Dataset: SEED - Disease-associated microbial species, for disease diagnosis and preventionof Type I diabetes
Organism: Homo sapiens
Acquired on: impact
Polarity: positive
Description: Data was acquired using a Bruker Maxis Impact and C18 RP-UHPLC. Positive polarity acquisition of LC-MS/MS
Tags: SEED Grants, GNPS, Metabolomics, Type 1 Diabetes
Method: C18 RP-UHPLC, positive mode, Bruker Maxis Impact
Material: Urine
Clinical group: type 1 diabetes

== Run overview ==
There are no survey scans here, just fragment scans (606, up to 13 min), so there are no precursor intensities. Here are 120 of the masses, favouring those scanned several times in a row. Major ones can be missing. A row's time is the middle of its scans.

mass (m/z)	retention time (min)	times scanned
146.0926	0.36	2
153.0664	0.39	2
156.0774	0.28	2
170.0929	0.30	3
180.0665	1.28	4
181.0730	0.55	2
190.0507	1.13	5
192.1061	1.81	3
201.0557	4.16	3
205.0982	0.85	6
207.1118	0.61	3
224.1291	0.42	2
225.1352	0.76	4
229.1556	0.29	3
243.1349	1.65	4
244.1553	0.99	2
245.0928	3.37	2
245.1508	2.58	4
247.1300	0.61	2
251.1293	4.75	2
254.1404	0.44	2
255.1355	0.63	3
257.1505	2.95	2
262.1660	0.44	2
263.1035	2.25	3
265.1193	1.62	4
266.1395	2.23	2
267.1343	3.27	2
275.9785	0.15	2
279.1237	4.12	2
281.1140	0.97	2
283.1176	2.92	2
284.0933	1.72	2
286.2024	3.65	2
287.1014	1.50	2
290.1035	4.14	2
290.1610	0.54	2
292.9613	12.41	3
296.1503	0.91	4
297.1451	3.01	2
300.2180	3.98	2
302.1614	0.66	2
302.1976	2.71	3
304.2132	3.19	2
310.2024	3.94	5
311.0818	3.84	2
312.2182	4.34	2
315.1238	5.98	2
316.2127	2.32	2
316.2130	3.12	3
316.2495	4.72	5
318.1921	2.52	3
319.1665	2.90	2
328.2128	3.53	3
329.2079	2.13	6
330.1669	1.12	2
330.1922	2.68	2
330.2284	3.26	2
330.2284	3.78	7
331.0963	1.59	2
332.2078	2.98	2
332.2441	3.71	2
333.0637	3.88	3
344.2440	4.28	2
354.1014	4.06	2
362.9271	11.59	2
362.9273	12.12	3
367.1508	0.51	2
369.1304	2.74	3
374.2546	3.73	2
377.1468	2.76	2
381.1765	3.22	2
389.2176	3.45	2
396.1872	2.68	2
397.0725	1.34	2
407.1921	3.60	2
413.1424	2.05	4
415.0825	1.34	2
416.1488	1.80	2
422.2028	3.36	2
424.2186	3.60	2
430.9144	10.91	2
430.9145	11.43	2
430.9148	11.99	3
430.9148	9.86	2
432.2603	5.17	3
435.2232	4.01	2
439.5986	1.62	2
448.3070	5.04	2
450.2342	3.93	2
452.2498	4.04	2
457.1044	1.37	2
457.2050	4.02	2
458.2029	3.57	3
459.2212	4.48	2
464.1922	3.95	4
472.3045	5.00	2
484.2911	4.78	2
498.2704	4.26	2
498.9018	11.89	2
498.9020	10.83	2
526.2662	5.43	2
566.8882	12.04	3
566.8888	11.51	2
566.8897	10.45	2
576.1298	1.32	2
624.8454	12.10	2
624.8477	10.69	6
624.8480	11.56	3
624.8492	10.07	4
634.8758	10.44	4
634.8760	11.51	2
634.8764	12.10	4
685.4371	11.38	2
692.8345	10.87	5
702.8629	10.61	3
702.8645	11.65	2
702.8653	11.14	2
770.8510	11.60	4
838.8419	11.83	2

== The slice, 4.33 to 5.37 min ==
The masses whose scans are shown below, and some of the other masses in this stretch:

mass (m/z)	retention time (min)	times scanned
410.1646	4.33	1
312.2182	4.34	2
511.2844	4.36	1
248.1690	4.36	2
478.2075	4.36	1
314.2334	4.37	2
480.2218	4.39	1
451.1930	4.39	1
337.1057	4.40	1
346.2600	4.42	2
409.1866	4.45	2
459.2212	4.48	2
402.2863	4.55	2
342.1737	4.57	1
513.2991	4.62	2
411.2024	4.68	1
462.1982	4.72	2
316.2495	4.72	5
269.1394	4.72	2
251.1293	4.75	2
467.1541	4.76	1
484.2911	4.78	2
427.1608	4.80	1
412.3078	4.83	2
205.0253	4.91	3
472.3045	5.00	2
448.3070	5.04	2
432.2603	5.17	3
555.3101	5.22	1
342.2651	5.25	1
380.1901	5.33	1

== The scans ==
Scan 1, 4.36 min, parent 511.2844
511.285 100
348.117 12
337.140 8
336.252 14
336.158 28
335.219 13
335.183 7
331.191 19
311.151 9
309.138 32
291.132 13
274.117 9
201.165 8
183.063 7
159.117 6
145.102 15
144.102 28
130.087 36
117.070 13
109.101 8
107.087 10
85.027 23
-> Fragments with one fitting formula: 159.117 C12H15+, 117.070 C9H9+, 109.101 C8H13+. Formula: undetermined. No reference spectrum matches.

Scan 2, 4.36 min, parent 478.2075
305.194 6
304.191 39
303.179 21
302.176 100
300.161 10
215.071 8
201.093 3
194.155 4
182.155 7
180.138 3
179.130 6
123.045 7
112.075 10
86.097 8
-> Ion formula probably C24H32NO9+. (p = 0.79).
Peaks: 304.191 = C18H26NO3+; 302.176 = C18H24NO3+; 215.071 = C13H11O3+; 123.045 = C7H7O2+; 112.075 = C6H10NO+; 86.097 = C5H12N+

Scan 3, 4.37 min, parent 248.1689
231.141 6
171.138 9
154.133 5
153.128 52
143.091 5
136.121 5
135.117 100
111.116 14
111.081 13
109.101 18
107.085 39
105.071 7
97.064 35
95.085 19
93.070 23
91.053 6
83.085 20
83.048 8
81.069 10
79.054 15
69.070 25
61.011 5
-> Composition C12H26NO2S+; not identified further. This scan alone may not settle the call. (p = 0.91).
Peaks: 231.141 = C12H23O2S+; 171.138 = C10H19O2+; 153.128 = C10H17O+; 135.117 = C10H15+; 111.116 = C8H15+; 111.081 = C7H11O+; 109.101 = C8H13+; 107.085 = C8H11+; 97.064 = C6H9O+; 95.085 = C7H11+; 93.070 = C7H9+; 83.085 = C6H11+; 83.048 = C5H7O+; 79.054 = C6H7+; 69.070 = C5H9+; 61.011 = C2H5S+

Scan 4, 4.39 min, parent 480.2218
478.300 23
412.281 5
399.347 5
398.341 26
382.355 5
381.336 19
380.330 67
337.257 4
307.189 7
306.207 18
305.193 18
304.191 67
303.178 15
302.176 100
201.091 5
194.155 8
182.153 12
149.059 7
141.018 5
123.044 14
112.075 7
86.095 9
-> Ion formula probably C24H34NO9+. This scan alone may not settle the call. (p = 0.70).
Peaks: 307.189 = C18H27O4+; 306.207 = C18H28NO3+; 304.191 = C18H26NO3+; 302.176 = C18H24NO3+; 201.091 = C13H13O2+; 194.155 = C12H20NO+; 182.153 = C11H20NO+; 149.059 = C9H9O2+; 141.018 = C6H5O4+; 123.044 = C7H7O2+; 112.075 = C6H10NO+

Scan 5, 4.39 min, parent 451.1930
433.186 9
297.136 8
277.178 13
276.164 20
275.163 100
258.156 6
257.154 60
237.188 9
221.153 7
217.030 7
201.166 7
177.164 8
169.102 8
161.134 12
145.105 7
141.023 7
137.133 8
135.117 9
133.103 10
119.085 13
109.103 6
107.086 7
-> Ion C21H32NaO9+, likely [M+Na]+ of C21H32O9; structure open. (p = 0.94).
Peaks: 277.178 = C15H26NaO3+; 275.163 = C15H24NaO3+; 257.154 = C17H21O2+; 221.153 = C12H22NaO2+; 177.164 = C13H21+; 169.102 = C13H13+; 137.133 = C10H17+; 135.117 = C10H15+; 119.085 = C9H11+; 107.086 = C8H11+

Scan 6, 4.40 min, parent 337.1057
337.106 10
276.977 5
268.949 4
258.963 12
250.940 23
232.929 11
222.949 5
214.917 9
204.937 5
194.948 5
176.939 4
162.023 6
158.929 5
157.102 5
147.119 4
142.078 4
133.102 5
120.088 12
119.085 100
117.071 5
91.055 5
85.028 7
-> [M+Na]+ of C18H18O5, probably Diethylene glycol dibenzoate, O=C(OCCOCCOC(=O)c1ccccc1)c1ccccc1. Another ion of the same compound would help confirm this. (p = 0.77).
Peaks: 337.106 = C18H18NaO5+ (precursor); 133.102 = C10H13+; 119.085 = C9H11+; 85.028 = C4H5O2+

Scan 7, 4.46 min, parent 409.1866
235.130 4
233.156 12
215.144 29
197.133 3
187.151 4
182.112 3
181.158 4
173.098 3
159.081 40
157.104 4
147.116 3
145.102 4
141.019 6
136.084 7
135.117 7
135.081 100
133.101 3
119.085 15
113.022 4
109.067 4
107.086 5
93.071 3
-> Ion C21H29O8+, likely [M+H]+ of C21H28O8; structure open. (p = 0.73).
Peaks: 215.144 = C15H19O+; 181.158 = C12H21O+; 159.081 = C11H11O+; 141.019 = C6H5O4+; 135.117 = C10H15+; 135.081 = C9H11O+; 119.085 = C9H11+; 107.086 = C8H11+

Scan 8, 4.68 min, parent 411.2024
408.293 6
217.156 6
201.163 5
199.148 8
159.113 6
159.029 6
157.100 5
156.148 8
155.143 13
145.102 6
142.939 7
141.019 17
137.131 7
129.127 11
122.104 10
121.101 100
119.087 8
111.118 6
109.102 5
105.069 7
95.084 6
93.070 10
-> Ion formula probably C21H31O8+. Another ion of the same compound would help confirm this. (p = 0.67).
Peaks: 199.148 = C15H19+; 159.029 = C6H7O5+; 155.143 = C10H19O+; 145.102 = C11H13+; 141.019 = C6H5O4+; 129.127 = C8H17O+; 121.101 = C9H13+; 111.118 = C8H15+; 109.102 = C8H13+; 105.069 = C8H9+; 93.070 = C7H9+

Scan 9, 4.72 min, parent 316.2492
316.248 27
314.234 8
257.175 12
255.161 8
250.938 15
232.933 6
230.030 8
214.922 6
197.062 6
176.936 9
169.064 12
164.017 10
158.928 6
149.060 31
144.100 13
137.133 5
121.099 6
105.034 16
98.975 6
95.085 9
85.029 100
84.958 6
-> Composition C17H34NO4+; not identified further. (p = 0.99). Class: Fatty Acyls.
Peaks: 316.248 = C17H34NO4+ (precursor); 257.175 = C14H25O4+; 149.060 = C9H9O2+; 137.133 = C10H17+; 105.034 = C7H5O+; 85.029 = C4H5O2+

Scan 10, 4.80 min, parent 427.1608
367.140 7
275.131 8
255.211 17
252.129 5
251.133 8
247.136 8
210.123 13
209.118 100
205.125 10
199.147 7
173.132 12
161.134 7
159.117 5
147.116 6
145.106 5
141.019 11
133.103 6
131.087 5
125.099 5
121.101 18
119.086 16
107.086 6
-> Composition C20H27O10+; not identified further. (p = 0.94).
Peaks: 367.140 = C18H23O8+; 209.118 = C12H17O3+; 199.147 = C15H19+; 159.117 = C12H15+; 141.019 = C6H5O4+; 131.087 = C10H11+; 121.101 = C9H13+; 119.086 = C9H11+; 107.086 = C8H11+

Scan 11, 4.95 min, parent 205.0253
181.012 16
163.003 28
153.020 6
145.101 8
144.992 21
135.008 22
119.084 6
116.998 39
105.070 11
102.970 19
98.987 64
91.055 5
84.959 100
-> Fragments with one fitting formula: 91.055 C7H7+. Formula: undetermined. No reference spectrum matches.

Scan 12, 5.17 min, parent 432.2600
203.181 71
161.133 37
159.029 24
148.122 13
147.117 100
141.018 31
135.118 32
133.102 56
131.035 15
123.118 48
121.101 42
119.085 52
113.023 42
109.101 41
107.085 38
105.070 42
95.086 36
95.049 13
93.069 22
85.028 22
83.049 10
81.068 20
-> Ion C21H38NO8+, likely [M+NH4]+ of C21H34O8; structure open. (p = 0.91).
Peaks: 203.181 = C15H23+; 161.133 = C12H17+; 159.029 = C6H7O5+; 147.117 = C11H15+; 141.018 = C6H5O4+; 135.118 = C10H15+; 133.102 = C10H13+; 131.035 = C5H7O4+; 121.101 = C9H13+; 119.085 = C9H11+; 113.023 = C5H5O3+; 109.101 = C8H13+; 107.085 = C8H11+; 105.070 = C8H9+; 95.086 = C7H11+; 95.049 = C6H7O+; 93.069 = C7H9+; 85.028 = C4H5O2+; 83.049 = C5H7O+

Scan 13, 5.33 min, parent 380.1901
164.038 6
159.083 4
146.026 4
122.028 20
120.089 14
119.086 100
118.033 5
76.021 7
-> Ion C20H30NO4S+, likely [M+H]+ of C20H29NO4S; structure open. (p = 0.73).
Peaks: 164.038 = C5H10NO3S+; 122.028 = C3H8NO2S+; 119.086 = C9H11+; 118.033 = C4H8NOS+; 76.021 = C2H6NS+

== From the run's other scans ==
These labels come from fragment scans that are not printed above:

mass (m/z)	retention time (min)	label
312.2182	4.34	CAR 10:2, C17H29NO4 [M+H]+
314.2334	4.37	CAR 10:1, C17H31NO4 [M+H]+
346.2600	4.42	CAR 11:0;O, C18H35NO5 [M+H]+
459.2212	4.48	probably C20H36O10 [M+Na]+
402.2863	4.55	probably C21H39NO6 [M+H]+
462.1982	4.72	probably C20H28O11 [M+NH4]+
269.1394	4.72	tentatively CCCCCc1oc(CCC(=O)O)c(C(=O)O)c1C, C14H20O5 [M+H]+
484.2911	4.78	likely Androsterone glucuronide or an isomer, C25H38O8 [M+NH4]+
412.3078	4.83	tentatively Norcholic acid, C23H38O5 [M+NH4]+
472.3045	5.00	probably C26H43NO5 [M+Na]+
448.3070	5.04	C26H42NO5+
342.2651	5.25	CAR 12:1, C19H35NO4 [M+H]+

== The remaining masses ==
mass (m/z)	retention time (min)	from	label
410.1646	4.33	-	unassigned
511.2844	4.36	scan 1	unassigned
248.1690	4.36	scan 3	probably C12H26NO2S+
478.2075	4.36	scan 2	tentatively C24H32NO9+
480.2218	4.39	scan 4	tentatively C24H34NO9+
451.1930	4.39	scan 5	probably C21H32O9 [M+Na]+
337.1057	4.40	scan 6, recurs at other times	likely Diethylene glycol dibenzoate, C18H18O5 [M+Na]+, usually a lab contaminant (perhaps background, or a peak's tail)
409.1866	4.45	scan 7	probably C21H28O8 [M+H]+
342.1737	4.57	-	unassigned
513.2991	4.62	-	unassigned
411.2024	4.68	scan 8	tentatively C21H31O8+
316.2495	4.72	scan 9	C17H34NO4+
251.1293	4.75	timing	probably [M+H-H2O]+ of the molecule that gives 269.1394 (tentatively CCCCCc1oc(CCC(=O)O)c(C(=O)O)c1C)
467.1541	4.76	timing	probably [M+Na]+ of the molecule that gives 462.1982 (C20H28O11)
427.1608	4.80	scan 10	C20H27O10+
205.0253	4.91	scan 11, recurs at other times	unassigned (perhaps background, or a peak's tail)
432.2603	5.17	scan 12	probably C21H34O8 [M+NH4]+
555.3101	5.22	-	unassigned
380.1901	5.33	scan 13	probably C20H29NO4S [M+H]+

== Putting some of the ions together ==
- At 4.72 min, 2 masses probably come from one molecule, C20H28O11: 462.1982 [M+NH4]+ and 467.1541 [M+Na]+.
- At 4.72 min, 2 masses probably come from one molecule, tentatively CCCCCc1oc(CCC(=O)O)c(C(=O)O)c1C (C14H20O5): 269.1394 [M+H]+ and 251.1293 [M+H-H2O]+.